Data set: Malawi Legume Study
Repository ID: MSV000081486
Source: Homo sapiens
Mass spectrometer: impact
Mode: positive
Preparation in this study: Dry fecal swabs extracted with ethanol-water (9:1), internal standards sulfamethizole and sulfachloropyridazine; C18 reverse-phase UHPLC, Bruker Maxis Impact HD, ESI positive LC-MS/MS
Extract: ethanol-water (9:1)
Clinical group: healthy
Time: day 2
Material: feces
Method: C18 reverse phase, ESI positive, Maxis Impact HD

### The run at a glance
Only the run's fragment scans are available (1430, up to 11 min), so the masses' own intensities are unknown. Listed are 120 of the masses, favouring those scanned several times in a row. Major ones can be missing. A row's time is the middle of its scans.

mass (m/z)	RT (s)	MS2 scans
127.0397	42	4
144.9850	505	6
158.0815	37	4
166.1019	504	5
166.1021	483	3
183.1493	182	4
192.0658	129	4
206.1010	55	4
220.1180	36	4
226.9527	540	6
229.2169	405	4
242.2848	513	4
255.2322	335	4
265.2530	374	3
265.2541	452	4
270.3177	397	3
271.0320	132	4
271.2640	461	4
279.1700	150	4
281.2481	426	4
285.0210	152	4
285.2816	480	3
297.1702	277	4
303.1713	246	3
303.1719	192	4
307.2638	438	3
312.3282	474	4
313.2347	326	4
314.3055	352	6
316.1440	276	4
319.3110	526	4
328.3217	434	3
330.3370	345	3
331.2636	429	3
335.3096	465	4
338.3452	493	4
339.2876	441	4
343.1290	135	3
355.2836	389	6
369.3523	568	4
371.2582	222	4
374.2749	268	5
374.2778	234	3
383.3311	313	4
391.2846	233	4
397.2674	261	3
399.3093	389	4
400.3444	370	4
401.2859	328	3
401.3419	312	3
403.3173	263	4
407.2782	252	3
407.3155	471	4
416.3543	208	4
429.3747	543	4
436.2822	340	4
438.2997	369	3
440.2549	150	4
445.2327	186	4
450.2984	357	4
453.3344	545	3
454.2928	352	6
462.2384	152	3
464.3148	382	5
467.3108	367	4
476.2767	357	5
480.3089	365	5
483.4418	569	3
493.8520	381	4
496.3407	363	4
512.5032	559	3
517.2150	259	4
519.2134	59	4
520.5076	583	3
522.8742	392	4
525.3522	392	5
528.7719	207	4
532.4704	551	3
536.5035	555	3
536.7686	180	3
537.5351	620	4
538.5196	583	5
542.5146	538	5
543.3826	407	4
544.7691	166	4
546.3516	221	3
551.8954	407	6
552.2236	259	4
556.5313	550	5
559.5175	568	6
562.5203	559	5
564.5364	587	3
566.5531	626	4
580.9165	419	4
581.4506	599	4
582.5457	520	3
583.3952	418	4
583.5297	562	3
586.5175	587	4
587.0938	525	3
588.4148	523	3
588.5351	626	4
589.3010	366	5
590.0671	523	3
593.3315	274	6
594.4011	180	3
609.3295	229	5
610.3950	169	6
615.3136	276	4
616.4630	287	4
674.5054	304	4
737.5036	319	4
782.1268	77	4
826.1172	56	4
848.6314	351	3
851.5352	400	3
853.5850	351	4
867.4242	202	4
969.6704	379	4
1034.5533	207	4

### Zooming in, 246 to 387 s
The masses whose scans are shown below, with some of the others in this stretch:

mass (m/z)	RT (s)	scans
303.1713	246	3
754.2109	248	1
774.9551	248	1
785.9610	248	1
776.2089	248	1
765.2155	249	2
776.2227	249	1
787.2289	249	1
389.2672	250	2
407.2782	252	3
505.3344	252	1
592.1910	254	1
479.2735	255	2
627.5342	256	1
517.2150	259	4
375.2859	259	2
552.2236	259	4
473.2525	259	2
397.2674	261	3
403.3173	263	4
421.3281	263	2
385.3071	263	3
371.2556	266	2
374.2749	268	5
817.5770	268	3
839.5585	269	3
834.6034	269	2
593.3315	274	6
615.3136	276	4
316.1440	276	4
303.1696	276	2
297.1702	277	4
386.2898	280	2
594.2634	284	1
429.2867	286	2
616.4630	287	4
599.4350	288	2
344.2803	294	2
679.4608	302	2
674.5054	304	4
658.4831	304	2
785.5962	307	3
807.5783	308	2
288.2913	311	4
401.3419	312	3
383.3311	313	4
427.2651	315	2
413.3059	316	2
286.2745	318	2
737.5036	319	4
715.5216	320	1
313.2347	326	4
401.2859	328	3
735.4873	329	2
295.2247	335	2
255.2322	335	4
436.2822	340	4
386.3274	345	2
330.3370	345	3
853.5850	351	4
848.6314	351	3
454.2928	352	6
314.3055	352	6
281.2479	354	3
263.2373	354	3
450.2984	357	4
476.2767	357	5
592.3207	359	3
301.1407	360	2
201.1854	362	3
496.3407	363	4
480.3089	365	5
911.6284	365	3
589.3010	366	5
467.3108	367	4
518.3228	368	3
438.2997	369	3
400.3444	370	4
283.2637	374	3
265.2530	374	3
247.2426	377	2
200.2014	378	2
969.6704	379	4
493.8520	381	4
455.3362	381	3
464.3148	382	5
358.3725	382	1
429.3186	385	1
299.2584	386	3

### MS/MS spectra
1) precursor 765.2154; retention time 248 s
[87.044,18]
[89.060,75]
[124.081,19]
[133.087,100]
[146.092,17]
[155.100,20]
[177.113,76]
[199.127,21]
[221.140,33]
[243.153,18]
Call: By mass alone: 89.060 C4H9O2+, 87.044 C4H7O2+. Possible markers: 89.060 (polyethylene glycol unit).

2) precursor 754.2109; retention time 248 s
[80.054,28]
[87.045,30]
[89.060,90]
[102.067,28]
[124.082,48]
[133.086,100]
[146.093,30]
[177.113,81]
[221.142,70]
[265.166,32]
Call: By mass alone: 89.060 C4H9O2+, 87.045 C4H7O2+. Possible markers: 89.060 (polyethylene glycol unit).

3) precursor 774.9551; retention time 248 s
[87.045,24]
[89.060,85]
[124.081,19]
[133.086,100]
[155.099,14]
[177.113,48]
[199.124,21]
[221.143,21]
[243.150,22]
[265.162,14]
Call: By mass alone: 89.060 C4H9O2+, 87.045 C4H7O2+. Possible markers: 89.060 (polyethylene glycol unit).

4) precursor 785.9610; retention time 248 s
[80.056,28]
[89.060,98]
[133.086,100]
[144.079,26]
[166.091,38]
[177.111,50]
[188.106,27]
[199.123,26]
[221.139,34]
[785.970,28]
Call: By mass alone: 89.060 C4H9O2+. Possible markers: 89.060 (polyethylene glycol unit).

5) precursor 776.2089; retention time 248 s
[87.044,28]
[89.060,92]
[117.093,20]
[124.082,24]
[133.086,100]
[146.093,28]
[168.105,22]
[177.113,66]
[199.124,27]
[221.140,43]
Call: By mass alone: 117.093 C6H13O2+, 89.060 C4H9O2+, 87.044 C4H7O2+. Possible markers: 89.060 (polyethylene glycol unit).

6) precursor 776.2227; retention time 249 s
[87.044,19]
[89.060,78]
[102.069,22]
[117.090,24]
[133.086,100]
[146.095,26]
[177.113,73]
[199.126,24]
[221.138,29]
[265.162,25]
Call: Ion formula probably C32H42NO21+. This scan alone may not settle the call. (p = 0.68).
Annotated peaks: 265.162 = C12H25O6+ | 221.138 = C10H21O5+ | 177.113 = C8H17O4+ | 133.086 = C6H13O3+ | 117.090 = C6H13O2+ | 89.060 = C4H9O2+ | 87.044 = C4H7O2+

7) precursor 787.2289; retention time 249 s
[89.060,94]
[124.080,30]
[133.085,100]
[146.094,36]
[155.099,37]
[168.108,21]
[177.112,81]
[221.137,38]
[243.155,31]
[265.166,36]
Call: By mass alone: 89.060 C4H9O2+. Possible markers: 89.060 (polyethylene glycol unit).

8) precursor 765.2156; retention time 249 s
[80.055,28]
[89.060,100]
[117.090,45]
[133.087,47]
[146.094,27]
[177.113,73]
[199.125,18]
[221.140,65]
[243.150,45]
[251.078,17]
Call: By mass alone: 89.060 C4H9O2+. Possible markers: 89.060 (polyethylene glycol unit).

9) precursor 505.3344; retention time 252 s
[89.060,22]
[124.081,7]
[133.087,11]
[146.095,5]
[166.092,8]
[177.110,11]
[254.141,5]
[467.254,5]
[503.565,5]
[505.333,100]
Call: Ion formula probably C29H46NO6+. The selected precursor is its M+1 isotope peak. (p = 0.51)

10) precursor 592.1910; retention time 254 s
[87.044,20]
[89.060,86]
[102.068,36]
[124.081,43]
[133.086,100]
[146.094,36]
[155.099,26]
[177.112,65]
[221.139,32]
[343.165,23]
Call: By mass alone: 89.060 C4H9O2+, 87.044 C4H7O2+. Possible markers: 89.060 (polyethylene glycol unit).

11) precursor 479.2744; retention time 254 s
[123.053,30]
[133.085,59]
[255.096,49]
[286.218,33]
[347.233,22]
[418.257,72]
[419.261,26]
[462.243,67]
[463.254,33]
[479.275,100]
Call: Ion formula probably C25H39N2O7+. This scan alone may not settle the call. (p = 0.66).
Annotated peaks: 479.275 = C25H39N2O7+ (precursor) | 462.243 = C25H36NO7+ loss of NH3 | 418.257 = C24H36NO5+ loss of CH3NO2 | 347.233 = C20H31N2O3+ | 286.218 = C19H28NO+ | 255.096 = C11H15N2O5+

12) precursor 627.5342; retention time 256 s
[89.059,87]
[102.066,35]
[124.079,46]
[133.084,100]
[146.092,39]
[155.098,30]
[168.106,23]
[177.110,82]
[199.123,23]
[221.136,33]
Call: By mass alone: 89.059 C4H9O2+. Possible markers: 89.059 (polyethylene glycol unit).

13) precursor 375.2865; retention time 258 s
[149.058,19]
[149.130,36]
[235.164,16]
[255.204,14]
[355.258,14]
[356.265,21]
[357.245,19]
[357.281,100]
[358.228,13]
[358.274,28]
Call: Ion formula probably C24H39O3+. This scan alone may not settle the call. Some main peaks are unassigned, so the spectrum may be mixed.

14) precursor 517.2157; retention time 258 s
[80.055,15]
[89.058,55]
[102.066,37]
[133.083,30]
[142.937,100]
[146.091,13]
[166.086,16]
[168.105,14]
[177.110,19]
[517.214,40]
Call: Unassigned.

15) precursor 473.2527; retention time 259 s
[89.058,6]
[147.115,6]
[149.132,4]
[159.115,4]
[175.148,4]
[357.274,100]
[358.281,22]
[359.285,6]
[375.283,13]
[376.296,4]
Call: Composition C24H41O7S+; not identified further. This scan alone may not settle the call. Some main peaks are unassigned, so the spectrum may be mixed.

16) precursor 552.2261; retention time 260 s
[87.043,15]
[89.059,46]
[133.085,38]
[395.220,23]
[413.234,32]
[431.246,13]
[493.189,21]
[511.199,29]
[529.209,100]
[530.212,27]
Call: By mass alone: 89.059 C4H9O2+, 87.043 C4H7O2+. Possible markers: 89.059 (polyethylene glycol unit).

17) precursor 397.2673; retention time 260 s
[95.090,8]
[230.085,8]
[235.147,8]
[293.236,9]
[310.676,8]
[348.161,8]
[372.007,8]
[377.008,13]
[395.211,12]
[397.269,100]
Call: Ion formula probably C24H38NaO3+. This ion alone may not settle the call.

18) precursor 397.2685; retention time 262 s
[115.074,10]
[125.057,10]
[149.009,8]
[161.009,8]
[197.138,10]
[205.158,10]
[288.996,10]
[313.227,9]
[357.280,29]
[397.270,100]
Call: Composition C24H38NaO3+; not identified further. This ion alone may not settle the call.

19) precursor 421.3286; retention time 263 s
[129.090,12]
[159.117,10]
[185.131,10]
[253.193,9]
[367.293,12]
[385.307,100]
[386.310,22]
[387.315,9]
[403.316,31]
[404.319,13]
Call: Composition C26H45O4+; not identified further. This scan alone may not settle the call. (p = 0.95).
Annotated peaks: 403.316 = C26H43O3+ loss of H2O | 385.307 = C26H41O2+ loss of 2 H2O | 185.131 = C14H17+ | 159.117 = C12H15+ | 129.090 = C7H13O2+

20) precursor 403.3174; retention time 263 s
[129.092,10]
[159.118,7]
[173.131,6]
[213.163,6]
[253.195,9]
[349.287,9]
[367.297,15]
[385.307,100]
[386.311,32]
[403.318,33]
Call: Composition C26H43O3+; not identified further. This scan alone may not settle the call. (p = 0.91).
Annotated peaks: 403.318 = C26H43O3+ (precursor) | 385.307 = C26H41O2+ loss of H2O | 367.297 = C26H39O+ loss of 2 H2O | 349.287 = C26H37+ loss of 3 H2O | 213.163 = C16H21+ | 173.131 = C13H17+ | 159.118 = C12H15+ | 129.092 = C7H13O2+

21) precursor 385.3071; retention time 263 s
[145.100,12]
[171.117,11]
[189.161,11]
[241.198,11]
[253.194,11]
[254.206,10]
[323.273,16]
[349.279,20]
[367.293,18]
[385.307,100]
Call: Ion formula probably C26H41O2+. This scan alone may not settle the call.

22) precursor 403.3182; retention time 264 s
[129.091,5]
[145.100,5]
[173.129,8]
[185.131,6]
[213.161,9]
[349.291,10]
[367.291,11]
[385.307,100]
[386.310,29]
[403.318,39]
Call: Likely formula C26H42O3 ([M+H]+, ion C26H43O3+). This scan alone may not settle the call. (p = 0.72).
Annotated peaks: 403.318 = C26H43O3+ (precursor) | 385.307 = C26H41O2+ loss of H2O | 349.291 = C26H37+ loss of 3 H2O | 185.131 = C14H17+ | 145.100 = C11H13+ | 129.091 = C7H13O2+

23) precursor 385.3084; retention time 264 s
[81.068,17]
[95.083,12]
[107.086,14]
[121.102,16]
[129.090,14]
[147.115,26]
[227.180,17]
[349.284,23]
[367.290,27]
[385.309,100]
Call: Ion formula probably C26H41O2+. This scan alone may not settle the call.

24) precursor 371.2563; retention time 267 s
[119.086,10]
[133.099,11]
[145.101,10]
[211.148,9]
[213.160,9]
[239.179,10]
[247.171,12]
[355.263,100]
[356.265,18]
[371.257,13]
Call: Composition C24H35O3+; not identified further. May be an in-source fragment.

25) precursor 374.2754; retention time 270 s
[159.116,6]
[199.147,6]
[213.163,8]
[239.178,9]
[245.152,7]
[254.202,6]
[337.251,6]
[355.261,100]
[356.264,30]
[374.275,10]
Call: No annotation.

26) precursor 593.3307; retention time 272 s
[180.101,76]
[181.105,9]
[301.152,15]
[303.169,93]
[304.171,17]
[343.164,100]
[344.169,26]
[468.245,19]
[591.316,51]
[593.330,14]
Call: Likely formula C33H44N4O6 ([M+H]+, ion C33H45N4O6+). (p = 0.75). Likely class: Tetrapyrroles and derivatives. This scan alone may not settle the call.
Annotated peaks: 593.330 = C33H45N4O6+ (precursor) | 468.245 = C26H34N3O5+
Structure candidates for C33H44N4O6 [M+H]+, most likely first: Urobilinogen, CCC1=C(C)C(Cc2[nH]c(Cc3[nH]c(CC4NC(=O)C(C)=C4CC)c(C)c3CCC(=O)O)c(CCC(=O)O)c2C)NC1=O (0.38) | CCC=C(C)C(Cc1[nH]c(C=C2N=C(CC3NC(=O)C(C)=C3CC)C(C)=C2CCC(=O)O)c(CCC(=O)O)c1C)NC=O (0.04) | CCC1=C(C)C(Cc2[nH]c(Cc3[nH]c(CC4NC(=O)C(CC)=C4C)c(C)c3CCC(=O)O)c(CCC(=O)O)c2C)NC1=O (0.03) | CCC1=C(C)C(Cc2[nH]c(Cc3[nH]c(C=C4NC(=O)C(C)C4CC)c(C)c3CCC(=O)O)c(CCC(=O)O)c2C)NC1=O (0.03) | something else (0.52)

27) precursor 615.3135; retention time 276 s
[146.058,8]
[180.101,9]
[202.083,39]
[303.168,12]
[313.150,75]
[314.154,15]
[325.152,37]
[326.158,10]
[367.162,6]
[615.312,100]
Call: Elutes with scan 26, and together they fit one molecule, C33H44N4O6, as [M+H]+ there and [M+Na]+ here. [M+Na]+ of C33H44N4O6; best candidate, uncertain: Urobilinogen, CCC1=C(C)C(Cc2[nH]c(Cc3[nH]c(CC4NC(=O)C(C)=C4CC)c(C)c3CCC(=O)O)c(CCC(=O)O)c2C)NC1=O. (p = 0.70). Likely class: Tetrapyrroles and derivatives.
Structure candidates for C33H44N4O6 [M+Na]+, most likely first: Urobilinogen, CCC1=C(C)C(Cc2[nH]c(Cc3[nH]c(CC4NC(=O)C(C)=C4CC)c(C)c3CCC(=O)O)c(CCC(=O)O)c2C)NC1=O (0.70) | CCC1=C(C)C(Cc2[nH]c(Cc3[nH]c(CC4NC(=O)C(CC)=C4C)c(C)c3CCC(=O)O)c(CCC(=O)O)c2C)NC1=O (0.08) | something else (0.22)

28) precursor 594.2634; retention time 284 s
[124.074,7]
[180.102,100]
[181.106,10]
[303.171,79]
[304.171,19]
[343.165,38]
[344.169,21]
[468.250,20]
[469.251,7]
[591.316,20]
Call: Ion formula probably C33H37N3NaO6+. This ion alone may not settle the call. (p = 0.77)

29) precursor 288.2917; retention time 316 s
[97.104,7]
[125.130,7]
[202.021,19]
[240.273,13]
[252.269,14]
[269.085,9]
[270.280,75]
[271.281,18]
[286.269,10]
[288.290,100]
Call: Ion formula probably C17H38NO2+. (p = 0.55).
Annotated peaks: 288.290 = C17H38NO2+ (precursor) | 270.280 = C17H36NO+ loss of H2O | 252.269 = C17H34N+ loss of 2 H2O

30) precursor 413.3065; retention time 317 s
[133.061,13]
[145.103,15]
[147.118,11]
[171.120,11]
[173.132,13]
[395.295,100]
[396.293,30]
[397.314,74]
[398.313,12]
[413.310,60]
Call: Ion formula probably C27H41O3+. (p = 0.89).
Annotated peaks: 413.310 = C27H41O3+ (precursor) | 395.295 = C27H39O2+ loss of H2O | 173.132 = C13H17+ | 147.118 = C11H15+ | 145.103 = C11H13+

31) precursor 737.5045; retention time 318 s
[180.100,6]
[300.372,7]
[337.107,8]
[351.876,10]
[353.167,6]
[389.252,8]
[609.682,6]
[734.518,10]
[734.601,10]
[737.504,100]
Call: Ion formula probably C36H74NaO13+. This ion alone may not settle the call.

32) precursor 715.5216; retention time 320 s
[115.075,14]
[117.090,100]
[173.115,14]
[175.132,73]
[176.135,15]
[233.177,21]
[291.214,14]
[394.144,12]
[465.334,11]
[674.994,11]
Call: [M+H]+ of C36H74O13, probably PPG (12), CC(O)COC(C)COC(C)COC(C)COC(C)COC(C)COC(C)COC(C)COC(C)COC(C)COC(C)COC(C)CO. (p = 0.79). Likely class: Organooxygen compounds.
Annotated peaks: 233.177 = C12H25O4+ | 175.132 = C9H19O3+ | 117.090 = C6H13O2+ | 115.075 = C6H11O2+
Structure candidates for C36H74O13 [M+H]+, most likely first: PPG (12), CC(O)COC(C)COC(C)COC(C)COC(C)COC(C)COC(C)COC(C)COC(C)COC(C)COC(C)COC(C)CO (0.79) | something else (0.21)

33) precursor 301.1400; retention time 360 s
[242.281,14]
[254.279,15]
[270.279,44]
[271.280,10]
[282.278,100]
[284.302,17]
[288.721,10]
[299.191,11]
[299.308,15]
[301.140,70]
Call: Ion formula probably C16H22NaO4+. This scan alone may not settle the call.

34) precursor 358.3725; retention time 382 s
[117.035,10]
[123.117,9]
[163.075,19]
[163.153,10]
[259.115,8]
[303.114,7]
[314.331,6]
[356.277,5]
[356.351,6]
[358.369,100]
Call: Ion formula probably C22H48NO2+. This scan alone may not settle the call.

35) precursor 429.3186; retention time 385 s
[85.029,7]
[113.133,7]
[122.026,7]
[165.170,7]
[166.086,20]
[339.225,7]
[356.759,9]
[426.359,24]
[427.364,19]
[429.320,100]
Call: By mass alone: 113.133 C8H17+.

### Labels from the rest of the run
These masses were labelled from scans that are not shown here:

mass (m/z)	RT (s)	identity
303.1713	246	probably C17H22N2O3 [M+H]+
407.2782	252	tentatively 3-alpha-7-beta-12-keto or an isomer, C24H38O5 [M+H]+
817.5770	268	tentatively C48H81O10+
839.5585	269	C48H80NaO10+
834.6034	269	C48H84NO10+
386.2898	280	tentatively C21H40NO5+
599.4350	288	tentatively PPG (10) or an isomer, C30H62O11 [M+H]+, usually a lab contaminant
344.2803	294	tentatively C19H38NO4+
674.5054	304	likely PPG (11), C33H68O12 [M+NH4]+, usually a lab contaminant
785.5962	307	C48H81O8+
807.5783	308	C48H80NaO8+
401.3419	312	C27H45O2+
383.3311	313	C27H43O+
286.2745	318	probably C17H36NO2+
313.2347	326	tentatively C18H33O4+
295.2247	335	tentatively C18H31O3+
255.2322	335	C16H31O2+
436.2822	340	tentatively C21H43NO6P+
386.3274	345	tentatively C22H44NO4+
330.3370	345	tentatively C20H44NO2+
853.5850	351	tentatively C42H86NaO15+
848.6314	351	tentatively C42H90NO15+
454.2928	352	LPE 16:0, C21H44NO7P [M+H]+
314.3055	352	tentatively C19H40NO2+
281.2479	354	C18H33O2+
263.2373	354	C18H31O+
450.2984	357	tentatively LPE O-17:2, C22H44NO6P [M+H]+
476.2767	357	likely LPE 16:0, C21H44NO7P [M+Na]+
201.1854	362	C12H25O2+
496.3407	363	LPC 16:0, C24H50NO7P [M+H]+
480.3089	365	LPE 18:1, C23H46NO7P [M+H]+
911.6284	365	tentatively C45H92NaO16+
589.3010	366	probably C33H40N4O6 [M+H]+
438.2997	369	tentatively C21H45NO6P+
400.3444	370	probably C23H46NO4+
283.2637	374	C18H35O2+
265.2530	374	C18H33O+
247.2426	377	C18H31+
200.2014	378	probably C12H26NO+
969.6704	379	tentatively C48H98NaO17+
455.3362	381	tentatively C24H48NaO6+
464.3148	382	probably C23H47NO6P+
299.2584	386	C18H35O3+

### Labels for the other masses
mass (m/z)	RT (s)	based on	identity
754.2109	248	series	probably an ethoxylated polymer, one of a series 44.026 Da apart in neutral mass
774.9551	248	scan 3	no label
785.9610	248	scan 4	no label
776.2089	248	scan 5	no label
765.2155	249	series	probably an ethoxylated polymer, one of a series 44.026 Da apart in neutral mass
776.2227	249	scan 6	tentatively C32H42NO21+, in a PEG-type series, so probably a contaminant
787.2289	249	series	probably an ethoxylated polymer, one of a series 44.026 Da apart in neutral mass
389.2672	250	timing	probably [M+H-H2O]+ of the molecule that gives 407.2782 (tentatively 3-alpha-7-beta-12-keto or an isomer)
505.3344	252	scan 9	perhaps an isotope peak of C29H46NO6+
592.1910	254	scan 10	no label
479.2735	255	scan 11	tentatively C25H39N2O7+
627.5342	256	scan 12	no label
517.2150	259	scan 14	no label
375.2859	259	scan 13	tentatively C24H39O3+ (the spectrum may be mixed)
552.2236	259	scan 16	no label
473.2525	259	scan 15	probably C24H41O7S+ (the spectrum may be mixed)
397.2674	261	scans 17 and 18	tentatively C24H38NaO3+
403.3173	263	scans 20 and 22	probably C26H42O3 [M+H]+
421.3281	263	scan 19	probably C26H45O4+
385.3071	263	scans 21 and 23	tentatively C26H41O2+
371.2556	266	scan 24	probably C24H35O3+
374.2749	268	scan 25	no label
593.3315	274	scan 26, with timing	probably [M+H]+ of the molecule that gives 615.3136 (tentatively Urobilinogen)
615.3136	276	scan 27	tentatively Urobilinogen, C33H44N4O6 [M+Na]+
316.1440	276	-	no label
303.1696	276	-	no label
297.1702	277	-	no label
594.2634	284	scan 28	tentatively C33H37N3NaO6+
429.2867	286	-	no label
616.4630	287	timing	probably [M+NH4]+ of the molecule that gives 599.4350 (tentatively PPG (10) or an isomer), usually a lab contaminant
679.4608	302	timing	probably [M+Na]+ of the molecule that gives 674.5054 (likely PPG (11)), usually a lab contaminant
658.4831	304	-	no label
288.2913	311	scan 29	tentatively C17H38NO2+
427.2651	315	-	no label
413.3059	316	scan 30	tentatively C27H41O3+
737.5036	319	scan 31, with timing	probably [M+Na]+ of the molecule that gives 715.5216 (likely PPG (12)), usually a lab contaminant
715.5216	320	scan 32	likely PPG (12), C36H74O13 [M+H]+, usually a lab contaminant
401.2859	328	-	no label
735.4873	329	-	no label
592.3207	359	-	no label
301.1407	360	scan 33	tentatively C16H22NaO4+
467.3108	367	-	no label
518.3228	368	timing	probably [M+Na]+ of the molecule that gives 496.3407 (LPC 16:0)
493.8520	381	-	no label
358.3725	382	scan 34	tentatively C22H48NO2+
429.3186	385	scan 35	no label

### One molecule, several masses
- At 252 s, 2 masses probably come from one molecule, tentatively 3-alpha-7-beta-12-keto or an isomer (C24H38O5): 407.2782 [M+H]+ and 389.2672 [M+H-H2O]+.
- At 276 s, 2 masses probably come from one molecule, tentatively Urobilinogen (C33H44N4O6): 615.3136 [M+Na]+ and 593.3315 [M+H]+.
- At 288 s, 2 masses probably come from one molecule, tentatively PPG (10) or an isomer (C30H62O11), usually a lab contaminant: 599.4350 [M+H]+ and 616.4630 [M+NH4]+.
- At 304 s, 2 masses probably come from one molecule, likely PPG (11) (C33H68O12), usually a lab contaminant: 674.5054 [M+NH4]+ and 679.4608 [M+Na]+.
- At 320 s, 2 masses probably come from one molecule, likely PPG (12) (C36H74O13), usually a lab contaminant: 715.5216 [M+H]+ and 737.5036 [M+Na]+.
- At 363 s, 2 masses probably come from one molecule, LPC 16:0 (C24H50NO7P): 496.3407 [M+H]+ and 518.3228 [M+Na]+.